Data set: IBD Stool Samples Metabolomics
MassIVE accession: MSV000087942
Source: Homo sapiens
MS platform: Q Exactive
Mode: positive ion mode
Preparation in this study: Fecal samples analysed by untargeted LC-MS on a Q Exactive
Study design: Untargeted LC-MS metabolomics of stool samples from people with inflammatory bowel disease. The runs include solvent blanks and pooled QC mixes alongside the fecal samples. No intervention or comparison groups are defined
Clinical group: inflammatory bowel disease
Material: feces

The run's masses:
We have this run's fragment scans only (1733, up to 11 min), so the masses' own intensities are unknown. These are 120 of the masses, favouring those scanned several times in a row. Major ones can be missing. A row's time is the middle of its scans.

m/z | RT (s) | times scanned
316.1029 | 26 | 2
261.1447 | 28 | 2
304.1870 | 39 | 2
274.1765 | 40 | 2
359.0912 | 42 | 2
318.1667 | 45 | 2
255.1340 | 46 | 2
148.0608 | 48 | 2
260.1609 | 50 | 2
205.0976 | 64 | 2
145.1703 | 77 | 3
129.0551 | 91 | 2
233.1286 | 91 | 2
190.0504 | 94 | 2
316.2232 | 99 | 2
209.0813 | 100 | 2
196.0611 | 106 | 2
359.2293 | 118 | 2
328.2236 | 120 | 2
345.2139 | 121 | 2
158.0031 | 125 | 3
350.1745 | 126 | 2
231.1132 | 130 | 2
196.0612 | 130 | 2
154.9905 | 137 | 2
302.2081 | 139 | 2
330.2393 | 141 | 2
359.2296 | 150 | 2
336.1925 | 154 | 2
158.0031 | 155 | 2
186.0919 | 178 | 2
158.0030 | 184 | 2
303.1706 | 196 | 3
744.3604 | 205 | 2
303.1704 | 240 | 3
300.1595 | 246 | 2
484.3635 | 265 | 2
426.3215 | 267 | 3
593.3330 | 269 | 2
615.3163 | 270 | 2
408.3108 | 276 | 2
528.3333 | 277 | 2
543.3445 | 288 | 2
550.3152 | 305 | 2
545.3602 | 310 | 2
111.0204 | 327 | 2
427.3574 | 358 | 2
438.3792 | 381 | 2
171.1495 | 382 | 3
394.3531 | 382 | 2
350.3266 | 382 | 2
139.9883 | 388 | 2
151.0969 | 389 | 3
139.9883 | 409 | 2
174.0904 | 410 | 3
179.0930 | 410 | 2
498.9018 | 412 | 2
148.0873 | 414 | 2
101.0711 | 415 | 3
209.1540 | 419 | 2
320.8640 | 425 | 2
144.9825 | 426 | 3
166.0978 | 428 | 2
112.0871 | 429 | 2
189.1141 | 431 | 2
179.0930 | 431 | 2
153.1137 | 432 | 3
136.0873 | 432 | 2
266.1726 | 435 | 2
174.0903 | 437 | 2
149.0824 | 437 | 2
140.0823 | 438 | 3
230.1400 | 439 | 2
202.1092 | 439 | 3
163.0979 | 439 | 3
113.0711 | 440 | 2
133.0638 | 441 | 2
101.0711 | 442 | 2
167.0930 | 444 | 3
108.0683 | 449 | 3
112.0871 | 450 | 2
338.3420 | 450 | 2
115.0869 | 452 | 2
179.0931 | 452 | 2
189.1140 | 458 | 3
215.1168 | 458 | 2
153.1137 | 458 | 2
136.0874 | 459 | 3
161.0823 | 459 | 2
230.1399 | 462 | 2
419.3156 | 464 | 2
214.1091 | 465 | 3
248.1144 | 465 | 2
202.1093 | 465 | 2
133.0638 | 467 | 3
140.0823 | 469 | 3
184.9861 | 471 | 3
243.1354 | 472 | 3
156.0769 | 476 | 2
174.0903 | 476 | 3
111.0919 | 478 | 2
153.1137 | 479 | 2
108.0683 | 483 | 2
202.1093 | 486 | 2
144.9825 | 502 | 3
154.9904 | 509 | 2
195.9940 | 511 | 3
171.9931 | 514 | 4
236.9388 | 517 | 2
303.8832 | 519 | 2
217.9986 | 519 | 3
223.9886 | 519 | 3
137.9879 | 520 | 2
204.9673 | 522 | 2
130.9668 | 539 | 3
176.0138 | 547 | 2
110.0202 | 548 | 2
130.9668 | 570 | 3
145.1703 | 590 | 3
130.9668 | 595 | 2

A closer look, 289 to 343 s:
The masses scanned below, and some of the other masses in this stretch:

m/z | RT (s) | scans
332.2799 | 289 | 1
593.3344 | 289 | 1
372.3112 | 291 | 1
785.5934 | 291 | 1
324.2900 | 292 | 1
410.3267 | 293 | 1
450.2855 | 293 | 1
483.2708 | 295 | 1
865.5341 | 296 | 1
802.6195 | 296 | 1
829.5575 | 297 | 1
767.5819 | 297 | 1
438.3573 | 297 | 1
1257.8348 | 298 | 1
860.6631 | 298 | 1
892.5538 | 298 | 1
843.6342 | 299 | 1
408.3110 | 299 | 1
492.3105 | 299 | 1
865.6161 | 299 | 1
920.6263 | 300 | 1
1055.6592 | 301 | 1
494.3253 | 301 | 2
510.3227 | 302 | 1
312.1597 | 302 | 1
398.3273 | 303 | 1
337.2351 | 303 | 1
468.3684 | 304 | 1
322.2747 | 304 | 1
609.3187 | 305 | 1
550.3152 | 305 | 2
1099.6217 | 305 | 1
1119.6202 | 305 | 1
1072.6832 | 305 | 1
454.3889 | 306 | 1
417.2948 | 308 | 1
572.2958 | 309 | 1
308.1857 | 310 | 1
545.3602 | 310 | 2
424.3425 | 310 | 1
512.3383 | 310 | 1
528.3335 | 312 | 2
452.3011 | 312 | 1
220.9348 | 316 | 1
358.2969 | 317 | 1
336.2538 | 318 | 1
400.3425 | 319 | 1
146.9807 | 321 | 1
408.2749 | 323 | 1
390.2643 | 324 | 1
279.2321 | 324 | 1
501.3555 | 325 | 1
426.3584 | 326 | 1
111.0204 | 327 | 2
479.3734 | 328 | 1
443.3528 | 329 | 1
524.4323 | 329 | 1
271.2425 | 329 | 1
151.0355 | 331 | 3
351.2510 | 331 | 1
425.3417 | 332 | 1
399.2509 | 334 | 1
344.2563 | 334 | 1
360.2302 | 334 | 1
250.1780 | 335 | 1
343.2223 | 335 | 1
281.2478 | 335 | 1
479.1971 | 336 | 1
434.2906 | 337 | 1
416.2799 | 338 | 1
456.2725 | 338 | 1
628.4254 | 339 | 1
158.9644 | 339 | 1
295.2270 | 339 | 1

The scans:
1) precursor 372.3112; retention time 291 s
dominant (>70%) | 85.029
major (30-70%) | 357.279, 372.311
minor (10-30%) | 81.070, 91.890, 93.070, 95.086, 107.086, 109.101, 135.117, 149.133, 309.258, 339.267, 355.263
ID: Ion formula probably C21H42NO4+. Estimated probability 0.66.
Assigned peaks:
  81.070 C6H9+
  85.029 C4H5O2+
  93.070 C7H9+
  95.086 C7H11+
  107.086 C8H11+
  109.101 C8H13+
  135.117 C10H15+
  149.133 C11H17+
  372.311 C21H42NO4+ (precursor)

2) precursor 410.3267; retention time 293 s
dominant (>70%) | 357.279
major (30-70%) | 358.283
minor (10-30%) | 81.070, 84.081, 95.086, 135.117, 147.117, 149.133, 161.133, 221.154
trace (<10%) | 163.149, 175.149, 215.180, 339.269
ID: Likely Deoxycholic acid, CC(CCC(=O)O)C1CCC2C3CCC4CC(O)CCC4(C)C3CC(O)C12C or a close isomer (C24H40O4, [M+NH4]+). Estimated probability 0.82. Class: Steroids and steroid derivatives.
Assigned peaks:
  81.070 C6H9+
  95.086 C7H11+
  135.117 C10H15+
  147.117 C11H15+
  149.133 C11H17+
  161.133 C12H17+
  163.149 C12H19+
  175.149 C13H19+
  215.180 C16H23+
  221.154 C14H21O2+
  339.269 C24H35O+
  357.279 C24H37O2+ loss of 2 H2O + NH3
Chance of each structure for C24H40O4 [M+NH4]+:
  Deoxycholic acid, CC(CCC(=O)O)C1CCC2C3CCC4CC(O)CCC4(C)C3CC(O)C12C: 40%
  Hyodeoxycholic acid, CC(CCC(=O)O)C1CCC2C3CC(O)C4CC(O)CCC4(C)C3CCC12C: 8%
  ChenoDeoxyCholic acid, CC(CCC(=O)O)C1CCC2C3C(O)CC4CC(O)CCC4(C)C3CCC12C: 8%
  CC(CCC(=O)O)C1CCC2C3CCC4CC(O)CCC4(C)C3C(O)CC12C: 4%
  11beta,12beta-Dihydroxy-5beta-cholan-24-oic Acid, CC(CCC(=O)O)C1CCC2C3CCC4CCCCC4(C)C3C(O)C(O)C12C: 4%
  none of these: 36%

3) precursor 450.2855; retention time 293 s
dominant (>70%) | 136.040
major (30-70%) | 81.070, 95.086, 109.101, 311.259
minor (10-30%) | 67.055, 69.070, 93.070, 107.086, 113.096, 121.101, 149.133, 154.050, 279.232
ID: Likely formula C25H39NO6 ([M+H]+, ion C25H40NO6+). Estimated probability 0.96.
Assigned peaks:
  67.055 C5H7+
  69.070 C5H9+
  81.070 C6H9+
  93.070 C7H9+
  95.086 C7H11+
  107.086 C8H11+
  109.101 C8H13+
  113.096 C7H13O+
  121.101 C9H13+
  136.040 C7H6NO2+
  149.133 C11H17+
  154.050 C7H8NO3+
  279.232 C18H31O2+
  311.259 C19H35O3+

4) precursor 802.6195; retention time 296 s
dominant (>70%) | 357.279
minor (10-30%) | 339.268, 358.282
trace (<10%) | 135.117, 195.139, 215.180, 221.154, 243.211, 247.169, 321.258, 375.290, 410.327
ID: Comes out with scan 2, and together they fit one molecule, C24H40O4, as [M+NH4]+ there and [2M+NH4]+ here. That would make the ion C48H84NO8+.
Assigned peaks:
  135.117 C10H15+
  195.139 C12H19O2+
  215.180 C16H23+
  221.154 C14H21O2+
  243.211 C18H27+
  247.169 C16H23O2+
  321.258 C24H33+
  339.268 C24H35O+
  357.279 C24H37O2+
  375.290 C24H39O3+
  410.327 C24H44NO4+

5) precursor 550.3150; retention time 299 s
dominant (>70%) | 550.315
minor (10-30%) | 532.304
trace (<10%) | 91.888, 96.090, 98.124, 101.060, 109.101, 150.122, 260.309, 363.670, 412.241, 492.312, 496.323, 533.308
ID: Likely formula C31H45NO6 ([M+Na]+, ion C31H45NNaO6+). A better scan would help confirm this. Estimated probability 0.70.
Assigned peaks:
  101.060 C5H9O2+
  109.101 C8H13+
  412.241 C29H32O2+•
  492.312 C31H42NO4+
  532.304 C31H43NNaO5+ loss of H2O
  550.315 C31H45NNaO6+ (precursor)

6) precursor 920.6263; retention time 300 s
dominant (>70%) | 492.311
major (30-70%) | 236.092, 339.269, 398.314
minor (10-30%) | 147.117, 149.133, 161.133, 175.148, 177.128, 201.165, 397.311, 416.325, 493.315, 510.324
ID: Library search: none. No formula scored well. Low-mass fragments fit 161.133 C12H17+, 149.133 C11H17+, 147.117 C11H15+.

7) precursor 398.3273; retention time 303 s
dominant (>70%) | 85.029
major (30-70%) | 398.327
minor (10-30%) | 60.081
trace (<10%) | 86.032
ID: Fragments are those of a acylcarnitine. Mass fits CAR 16:1, C23H43NO4, as [M+H]+.
Assigned peaks:
  60.081 C3H10N+
  85.029 C4H5O2+
  398.327 C23H44NO4+ (precursor)

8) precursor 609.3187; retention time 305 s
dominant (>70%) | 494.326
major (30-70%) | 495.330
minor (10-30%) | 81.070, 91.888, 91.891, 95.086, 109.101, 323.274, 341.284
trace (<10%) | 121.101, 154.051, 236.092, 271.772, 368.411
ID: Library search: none. No formula scored well. Low-mass fragments fit 154.051 C7H8NO3+, 121.101 C9H13+, 109.101 C8H13+, 95.086 C7H11+, 81.070 C6H9+.

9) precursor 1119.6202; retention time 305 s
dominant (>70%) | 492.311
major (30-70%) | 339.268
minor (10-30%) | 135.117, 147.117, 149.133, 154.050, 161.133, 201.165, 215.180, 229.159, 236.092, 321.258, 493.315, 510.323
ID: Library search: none. No formula scored well. Low-mass fragments fit 161.133 C12H17+, 154.050 C7H8NO3+, 149.133 C11H17+, 147.117 C11H15+, 135.117 C10H15+.

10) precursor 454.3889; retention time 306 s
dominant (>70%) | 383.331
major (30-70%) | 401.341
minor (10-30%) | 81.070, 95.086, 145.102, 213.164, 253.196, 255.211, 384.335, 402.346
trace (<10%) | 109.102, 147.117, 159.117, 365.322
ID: 5beta-cholestane-3alpha,7alpha,12alpha,26-tetrol, CC(CO)CCCC(C)C1CCC2C3C(O)CC4CC(O)CCC4(C)C3CC(O)C12C or a close isomer (C27H48O4, [M+NH4]+). Estimated probability 0.92. Class: Steroids and steroid derivatives.
Assigned peaks:
  81.070 C6H9+
  95.086 C7H11+
  109.102 C8H13+
  145.102 C11H13+
  147.117 C11H15+
  159.117 C12H15+
  213.164 C16H21+
  365.322 C27H41+
  383.331 C27H43O+
  401.341 C27H45O2+ loss of 2 H2O + NH3
Chance of each structure for C27H48O4 [M+NH4]+:
  5beta-cholestane-3alpha,7alpha,12alpha,26-tetrol, CC(CO)CCCC(C)C1CCC2C3C(O)CC4CC(O)CCC4(C)C3CC(O)C12C: 41%
  5beta-Cholestane-3alpha,7alpha,12alpha,23-tetrol, CC(C)CC(O)CC(C)C1CCC2C3C(O)CC4CC(O)CCC4(C)C3CC(O)C12C: 5%
  Cholestane-3,7,12,25-tetrol, CC(CCCC(C)(C)O)C1CCC2C3C(O)CC4CC(O)CCC4(C)C3CC(O)C12C: 4%
  5alpha-Cholestane-3alpha,7alpha,16alpha,26-tetrol, CC(CO)CCCC(C)C1C(O)CC2C3C(O)CC4CC(O)CCC4(C)C3CCC21C: 4%
  5beta-cholestane-3alpha,7alpha,12alpha,24-tetrol, CC(C)C(O)CCC(C)C1CCC2C3C(O)CC4CC(O)CCC4(C)C3CC(O)C12C: 3%
  none of these: 43%

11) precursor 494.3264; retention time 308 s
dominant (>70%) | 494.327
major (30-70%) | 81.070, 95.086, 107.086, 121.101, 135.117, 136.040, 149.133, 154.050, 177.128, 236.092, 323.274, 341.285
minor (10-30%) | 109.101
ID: Ion formula probably C31H44NO4+. Estimated probability 0.81.
Assigned peaks:
  81.070 C6H9+
  95.086 C7H11+
  107.086 C8H11+
  109.101 C8H13+
  121.101 C9H13+
  135.117 C10H15+
  136.040 C7H6NO2+
  149.133 C11H17+
  154.050 C7H8NO3+
  177.128 C12H17O+
  236.092 C12H14NO4+
  323.274 C24H35+
  341.285 C24H37O+
  494.327 C31H44NO4+ (precursor)

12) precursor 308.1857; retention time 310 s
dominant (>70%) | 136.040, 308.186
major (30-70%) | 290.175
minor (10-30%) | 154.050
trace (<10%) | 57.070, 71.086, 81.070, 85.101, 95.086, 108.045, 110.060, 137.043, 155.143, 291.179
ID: Composition C17H26NO4+; not identified further. Estimated probability 1.00. Class: Benzene and substituted derivatives.
Assigned peaks:
  57.070 C4H9+
  71.086 C5H11+
  81.070 C6H9+
  85.101 C6H13+
  95.086 C7H11+
  108.045 C6H6NO+
  110.060 C6H8NO+
  136.040 C7H6NO2+
  154.050 C7H8NO3+
  155.143 C10H19O+
  290.175 C17H24NO3+ loss of H2O
  308.186 C17H26NO4+ (precursor)

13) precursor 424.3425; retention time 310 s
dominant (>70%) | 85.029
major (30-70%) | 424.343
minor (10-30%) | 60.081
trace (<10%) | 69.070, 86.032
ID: Composition C25H46NO4+; not identified further. Estimated probability 1.00. Class: Fatty Acyls.
Assigned peaks:
  60.081 C3H10N+
  69.070 C5H9+
  85.029 C4H5O2+
  424.343 C25H46NO4+ (precursor)

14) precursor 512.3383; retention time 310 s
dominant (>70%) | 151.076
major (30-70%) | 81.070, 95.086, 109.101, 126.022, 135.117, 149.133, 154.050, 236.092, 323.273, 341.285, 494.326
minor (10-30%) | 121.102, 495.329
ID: Composition C31H46NO5+; not identified further. Estimated probability 0.98. Class: Steroids and steroid derivatives.
Assigned peaks:
  81.070 C6H9+
  95.086 C7H11+
  109.101 C8H13+
  121.102 C9H13+
  135.117 C10H15+
  149.133 C11H17+
  151.076 C9H11O2+
  154.050 C7H8NO3+
  236.092 C12H14NO4+
  323.273 C24H35+
  341.285 C24H37O+
  494.326 C31H44NO4+ loss of H2O

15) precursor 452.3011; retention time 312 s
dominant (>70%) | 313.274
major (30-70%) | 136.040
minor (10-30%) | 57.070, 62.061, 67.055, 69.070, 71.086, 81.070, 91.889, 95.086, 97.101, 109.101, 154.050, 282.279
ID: Ion formula probably C25H42NO6+. A better scan would help confirm this. Estimated probability 0.85.
Assigned peaks:
  57.070 C4H9+
  62.061 C2H8NO+
  67.055 C5H7+
  69.070 C5H9+
  71.086 C5H11+
  81.070 C6H9+
  95.086 C7H11+
  97.101 C7H13+
  109.101 C8H13+
  136.040 C7H6NO2+
  154.050 C7H8NO3+
  282.279 C18H36NO+
  313.274 C19H37O3+

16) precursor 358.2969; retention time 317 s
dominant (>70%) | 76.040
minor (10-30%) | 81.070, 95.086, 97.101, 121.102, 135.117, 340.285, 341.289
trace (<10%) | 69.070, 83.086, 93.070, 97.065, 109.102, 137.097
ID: Composition C20H40NO4+; not identified further. Estimated probability 1.00. Class: Carboxylic acids and derivatives.
Assigned peaks:
  69.070 C5H9+
  76.040 C2H6NO2+
  81.070 C6H9+
  83.086 C6H11+
  93.070 C7H9+
  95.086 C7H11+
  97.065 C6H9O+
  97.101 C7H13+
  109.102 C8H13+
  121.102 C9H13+
  135.117 C10H15+
  137.097 C9H13O+
  340.285 C20H38NO3+ loss of H2O

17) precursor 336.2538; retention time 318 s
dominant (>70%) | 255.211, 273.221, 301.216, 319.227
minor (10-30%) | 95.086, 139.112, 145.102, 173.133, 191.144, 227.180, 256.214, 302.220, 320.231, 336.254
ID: Composition C20H34NO3+; not identified further. Estimated probability 1.00.
Assigned peaks:
  95.086 C7H11+
  139.112 C9H15O+
  145.102 C11H13+
  173.133 C13H17+
  191.144 C13H19O+
  227.180 C17H23+
  255.211 C19H27+
  273.221 C19H29O+ loss of CH5NO2
  301.216 C20H29O2+ loss of H2O + NH3
  319.227 C20H31O3+ loss of NH3
  336.254 C20H34NO3+ (precursor)

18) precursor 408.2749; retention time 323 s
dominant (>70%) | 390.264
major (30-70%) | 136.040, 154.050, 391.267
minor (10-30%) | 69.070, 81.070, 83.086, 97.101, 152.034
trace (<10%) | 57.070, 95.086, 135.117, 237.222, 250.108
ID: Likely formula C23H37NO5 ([M+H]+, ion C23H38NO5+). Estimated probability 1.00. Class: Benzene and substituted derivatives.
Assigned peaks:
  57.070 C4H9+
  69.070 C5H9+
  81.070 C6H9+
  83.086 C6H11+
  95.086 C7H11+
  97.101 C7H13+
  135.117 C10H15+
  136.040 C7H6NO2+
  152.034 C7H6NO3+
  154.050 C7H8NO3+
  237.222 C16H29O+
  250.108 C13H16NO4+
  390.264 C23H36NO4+ loss of H2O

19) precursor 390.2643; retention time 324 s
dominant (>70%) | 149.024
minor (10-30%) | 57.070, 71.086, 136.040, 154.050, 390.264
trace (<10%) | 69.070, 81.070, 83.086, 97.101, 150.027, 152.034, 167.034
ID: Elutes with scan 18, and together they fit one molecule, C23H37NO5, as [M+H]+ there and [M+H-H2O]+ here. The ion is then C23H36NO4+.
Assigned peaks:
  57.070 C4H9+
  69.070 C5H9+
  71.086 C5H11+
  81.070 C6H9+
  83.086 C6H11+
  97.101 C7H13+
  136.040 C7H6NO2+
  149.024 C8H5O3+
  152.034 C7H6NO3+
  154.050 C7H8NO3+
  167.034 C8H7O4+
  390.264 C23H36NO4+ (precursor)

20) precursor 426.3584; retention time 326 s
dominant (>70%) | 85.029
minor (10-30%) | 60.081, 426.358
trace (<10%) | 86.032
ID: Composition C25H48NO4+; not identified further. Estimated probability 1.00. Class: Fatty Acyls.
Assigned peaks:
  60.081 C3H10N+
  85.029 C4H5O2+
  426.358 C25H48NO4+ (precursor)

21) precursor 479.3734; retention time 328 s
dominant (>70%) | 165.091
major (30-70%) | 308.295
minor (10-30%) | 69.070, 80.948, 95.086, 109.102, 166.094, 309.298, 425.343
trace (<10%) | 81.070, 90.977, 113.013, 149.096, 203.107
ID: Likely formula C29H50O5 ([M+H]+, ion C29H51O5+). Estimated probability 0.96. Class: Prenol lipids.
Assigned peaks:
  69.070 C5H9+
  81.070 C6H9+
  95.086 C7H11+
  109.102 C8H13+
  149.096 C10H13O+
  165.091 C10H13O2+
  203.107 C13H15O2+
  425.343 C29H45O2+ loss of 3 H2O
Chance of each structure for C29H50O5 [M+H]+:
  Cc1c(C)c2c(c(C)c1O)CCC(C)(CCCC(C)CCCC(C)(O)CCC(O)C(C)(C)O)O2: 26%
  Cc1c(C)c2c(c(C)c1O)CCC(C)(CCCC(CO)CCCC(CO)CCCC(C)CO)O2: 13%
  CCC(O)C(O)CCC(C)(O)CCCC(C)CCCC1(C)CCc2c(C)c(O)c(C)c(C)c2O1: 5%
  none of these: 56%

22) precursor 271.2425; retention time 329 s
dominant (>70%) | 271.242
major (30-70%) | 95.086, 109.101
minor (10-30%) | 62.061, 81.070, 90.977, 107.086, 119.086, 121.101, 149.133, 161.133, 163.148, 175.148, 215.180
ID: Composition C20H31+; not identified further. Estimated probability 1.00.
Assigned peaks:
  81.070 C6H9+
  95.086 C7H11+
  107.086 C8H11+
  109.101 C8H13+
  119.086 C9H11+
  121.101 C9H13+
  149.133 C11H17+
  161.133 C12H17+
  163.148 C12H19+
  175.148 C13H19+ loss of C7H12
  215.180 C16H23+ loss of C4H8
  271.242 C20H31+ (precursor)

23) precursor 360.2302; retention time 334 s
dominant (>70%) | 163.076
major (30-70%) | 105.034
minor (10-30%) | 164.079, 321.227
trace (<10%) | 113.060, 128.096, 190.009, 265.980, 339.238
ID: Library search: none. Formula candidates: C18H35NO4P+ 0.17.

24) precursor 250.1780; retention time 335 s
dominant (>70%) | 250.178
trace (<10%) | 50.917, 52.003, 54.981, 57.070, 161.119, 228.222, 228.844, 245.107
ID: Composition C13H25NNaO2+; not identified further. Another ion of the same compound would help confirm this.

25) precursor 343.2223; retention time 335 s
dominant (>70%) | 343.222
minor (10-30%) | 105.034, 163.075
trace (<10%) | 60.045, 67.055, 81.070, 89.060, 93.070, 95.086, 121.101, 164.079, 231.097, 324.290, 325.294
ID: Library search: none. No formula scored well. Low-mass fragments fit 121.101 C9H13+, 95.086 C7H11+, 93.070 C7H9+, 89.060 C4H9O2+, 81.070 C6H9+, 67.055 C5H7+, 60.045 C2H6NO+.

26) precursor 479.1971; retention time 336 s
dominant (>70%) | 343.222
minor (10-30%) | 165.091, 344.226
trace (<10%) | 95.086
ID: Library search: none. No formula scored well. Low-mass fragments fit 165.091 C10H13O2+, 95.086 C7H11+.

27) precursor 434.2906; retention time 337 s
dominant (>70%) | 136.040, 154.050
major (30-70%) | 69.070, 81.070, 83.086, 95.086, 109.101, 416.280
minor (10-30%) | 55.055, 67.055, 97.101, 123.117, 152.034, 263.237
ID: Composition C25H40NO5+; not identified further. Estimated probability 1.00. Class: Benzene and substituted derivatives.
Assigned peaks:
  55.055 C4H7+
  67.055 C5H7+
  69.070 C5H9+
  81.070 C6H9+
  83.086 C6H11+
  95.086 C7H11+
  97.101 C7H13+
  109.101 C8H13+
  123.117 C9H15+
  136.040 C7H6NO2+
  152.034 C7H6NO3+
  154.050 C7H8NO3+
  263.237 C18H31O+
  416.280 C25H38NO4+ loss of H2O

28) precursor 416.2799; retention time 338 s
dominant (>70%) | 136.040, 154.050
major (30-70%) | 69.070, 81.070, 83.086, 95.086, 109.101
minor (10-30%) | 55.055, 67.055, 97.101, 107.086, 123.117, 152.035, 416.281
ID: Composition C25H38NO4+; not identified further. Estimated probability 0.99. Class: Benzene and substituted derivatives.
Assigned peaks:
  55.055 C4H7+
  67.055 C5H7+
  69.070 C5H9+
  81.070 C6H9+
  83.086 C6H11+
  95.086 C7H11+
  97.101 C7H13+
  107.086 C8H11+
  109.101 C8H13+
  123.117 C9H15+
  136.040 C7H6NO2+
  152.035 C7H6NO3+
  154.050 C7H8NO3+
  416.281 C25H38NO4+ (precursor)

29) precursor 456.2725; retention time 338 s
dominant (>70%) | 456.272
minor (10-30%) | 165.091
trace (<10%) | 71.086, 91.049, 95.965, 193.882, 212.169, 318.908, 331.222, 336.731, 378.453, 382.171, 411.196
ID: Composition C25H39NNaO5+; not identified further. Another ion of the same compound would help confirm this.

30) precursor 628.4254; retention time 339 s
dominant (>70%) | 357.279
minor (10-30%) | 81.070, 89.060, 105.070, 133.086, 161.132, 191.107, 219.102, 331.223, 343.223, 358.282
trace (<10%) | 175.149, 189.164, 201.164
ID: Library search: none. No formula scored well. Low-mass fragments fit 161.132 C12H17+, 133.086 C6H13O3+, 105.070 C8H9+, 89.060 C4H9O2+, 81.070 C6H9+. Commonly read as 89.060 (polyethylene glycol unit), though other structures fit.

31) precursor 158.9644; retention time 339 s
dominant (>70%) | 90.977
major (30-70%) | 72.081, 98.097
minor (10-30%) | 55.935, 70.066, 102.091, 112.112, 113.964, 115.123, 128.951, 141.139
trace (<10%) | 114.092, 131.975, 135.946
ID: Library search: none. No formula scored well.

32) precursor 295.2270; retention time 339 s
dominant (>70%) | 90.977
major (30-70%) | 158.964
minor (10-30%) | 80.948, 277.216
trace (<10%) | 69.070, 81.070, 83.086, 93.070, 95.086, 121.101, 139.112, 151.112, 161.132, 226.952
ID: Likely formula C18H30O3 ([M+H]+, ion C18H31O3+). Some main peaks are unassigned, so the spectrum may be mixed.

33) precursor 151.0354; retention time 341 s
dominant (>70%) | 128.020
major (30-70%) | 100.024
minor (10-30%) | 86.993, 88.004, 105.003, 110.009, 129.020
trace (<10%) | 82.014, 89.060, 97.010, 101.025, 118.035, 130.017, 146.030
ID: Probably not a sample metabolite as such: magnesium adduct ion, MgC5H7N2O2+. Estimated probability 0.79.

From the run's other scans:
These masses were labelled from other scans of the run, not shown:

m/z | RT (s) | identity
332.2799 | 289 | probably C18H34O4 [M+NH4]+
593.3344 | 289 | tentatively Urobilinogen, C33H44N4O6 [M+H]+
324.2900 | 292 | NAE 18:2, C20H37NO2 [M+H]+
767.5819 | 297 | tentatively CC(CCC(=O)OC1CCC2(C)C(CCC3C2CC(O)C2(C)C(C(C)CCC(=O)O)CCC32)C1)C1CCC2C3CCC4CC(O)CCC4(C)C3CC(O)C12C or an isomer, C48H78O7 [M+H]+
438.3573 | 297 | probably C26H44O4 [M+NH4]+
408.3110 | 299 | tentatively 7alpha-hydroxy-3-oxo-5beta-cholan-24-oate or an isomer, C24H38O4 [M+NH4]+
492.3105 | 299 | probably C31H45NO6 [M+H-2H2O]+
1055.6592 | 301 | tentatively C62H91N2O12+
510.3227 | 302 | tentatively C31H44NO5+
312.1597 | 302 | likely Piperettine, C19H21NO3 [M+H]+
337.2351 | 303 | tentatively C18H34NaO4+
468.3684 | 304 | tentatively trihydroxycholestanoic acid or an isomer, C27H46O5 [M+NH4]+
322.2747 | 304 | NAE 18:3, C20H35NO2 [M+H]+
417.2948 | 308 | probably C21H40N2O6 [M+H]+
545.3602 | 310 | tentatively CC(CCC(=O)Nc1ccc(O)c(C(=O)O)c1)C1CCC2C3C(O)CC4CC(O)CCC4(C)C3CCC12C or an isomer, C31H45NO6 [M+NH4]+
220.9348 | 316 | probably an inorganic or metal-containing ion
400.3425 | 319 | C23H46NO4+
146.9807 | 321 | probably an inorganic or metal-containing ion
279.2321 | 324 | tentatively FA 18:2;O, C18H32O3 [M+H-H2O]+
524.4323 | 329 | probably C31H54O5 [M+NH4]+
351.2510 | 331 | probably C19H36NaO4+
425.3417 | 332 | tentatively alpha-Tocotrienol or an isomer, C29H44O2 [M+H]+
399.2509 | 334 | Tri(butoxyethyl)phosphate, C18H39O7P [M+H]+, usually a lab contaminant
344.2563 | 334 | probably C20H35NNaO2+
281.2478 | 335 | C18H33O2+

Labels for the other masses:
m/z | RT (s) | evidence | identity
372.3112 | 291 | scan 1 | tentatively C21H42NO4+
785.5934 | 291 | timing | probably [2M+H]+ of the molecule that gives 410.3267 (likely Deoxycholic acid or an isomer)
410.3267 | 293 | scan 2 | likely Deoxycholic acid or an isomer, C24H40O4 [M+NH4]+
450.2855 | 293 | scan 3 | probably C25H39NO6 [M+H]+
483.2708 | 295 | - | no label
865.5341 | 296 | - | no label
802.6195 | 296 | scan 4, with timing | probably [2M+NH4]+ of the molecule that gives 410.3267 (likely Deoxycholic acid or an isomer)
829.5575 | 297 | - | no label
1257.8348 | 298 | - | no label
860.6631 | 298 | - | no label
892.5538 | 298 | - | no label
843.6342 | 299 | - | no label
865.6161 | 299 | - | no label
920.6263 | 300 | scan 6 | no label
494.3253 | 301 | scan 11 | tentatively C31H44NO4+
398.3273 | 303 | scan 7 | CAR 16:1, C23H43NO4 [M+H]+
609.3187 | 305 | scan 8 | no label
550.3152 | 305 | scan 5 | probably C31H45NO6 [M+Na]+
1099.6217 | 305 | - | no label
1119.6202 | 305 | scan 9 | no label
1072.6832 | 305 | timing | probably [2M+NH4]+ of the molecule that gives 545.3602 (C31H45NO6)
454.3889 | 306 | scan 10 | 5beta-cholestane-3alpha,7alpha,12alpha,26-tetrol or an isomer, C27H48O4 [M+NH4]+
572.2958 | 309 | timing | probably [M+2Na-H]+ of the molecule that gives 545.3602 (C31H45NO6)
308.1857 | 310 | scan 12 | C17H26NO4+
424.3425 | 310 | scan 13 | C25H46NO4+
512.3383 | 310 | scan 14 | C31H46NO5+
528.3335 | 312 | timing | probably [M+H]+ of the molecule that gives 545.3602 (C31H45NO6)
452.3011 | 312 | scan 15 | tentatively C25H42NO6+
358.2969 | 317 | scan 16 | C20H40NO4+
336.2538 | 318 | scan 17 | C20H34NO3+
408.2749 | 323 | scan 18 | probably C23H37NO5 [M+H]+
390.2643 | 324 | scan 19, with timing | probably [M+H-H2O]+ of the molecule that gives 408.2749 (C23H37NO5)
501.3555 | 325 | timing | probably [M+Na]+ of the molecule that gives 479.3734 (C29H50O5)
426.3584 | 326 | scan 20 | C25H48NO4+
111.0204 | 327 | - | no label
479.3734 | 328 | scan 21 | probably C29H50O5 [M+H]+
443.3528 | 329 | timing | probably [M+H-2H2O]+ of the molecule that gives 479.3734 (C29H50O5)
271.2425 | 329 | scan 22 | C20H31+
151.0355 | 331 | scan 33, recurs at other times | probably a magnesium adduct ion (perhaps background, or a peak's tail)
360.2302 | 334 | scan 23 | no label
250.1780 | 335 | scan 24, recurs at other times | probably C13H25NNaO2+ (perhaps background, or a peak's tail)
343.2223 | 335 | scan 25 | no label
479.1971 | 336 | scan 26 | no label
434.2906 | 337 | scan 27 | C25H40NO5+
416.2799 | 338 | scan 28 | C25H38NO4+
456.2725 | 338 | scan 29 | probably C25H39NNaO5+
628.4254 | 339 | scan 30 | no label
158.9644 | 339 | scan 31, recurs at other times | no label (perhaps background, or a peak's tail)
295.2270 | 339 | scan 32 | probably C18H30O3 [M+H]+ (the spectrum may be mixed)

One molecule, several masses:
- At 293 s, 3 masses probably come from one molecule, likely Deoxycholic acid or an isomer (C24H40O4): 410.3267 [M+NH4]+, 785.5934 [2M+H]+ and 802.6195 [2M+NH4]+.
- At 310 s, 4 masses probably come from one molecule, tentatively CC(CCC(=O)Nc1ccc(O)c(C(=O)O)c1)C1CCC2C3C(O)CC4CC(O)CCC4(C)C3CCC12C or an isomer (C31H45NO6): 545.3602 [M+NH4]+, 528.3335 [M+H]+, 572.2958 [M+2Na-H]+ and 1072.6832 [2M+NH4]+.
- At 323 s, 2 masses probably come from one molecule, C23H37NO5: 408.2749 [M+H]+ and 390.2643 [M+H-H2O]+.
- At 328 s, 3 masses probably come from one molecule, C29H50O5: 479.3734 [M+H]+, 501.3555 [M+Na]+ and 443.3528 [M+H-2H2O]+.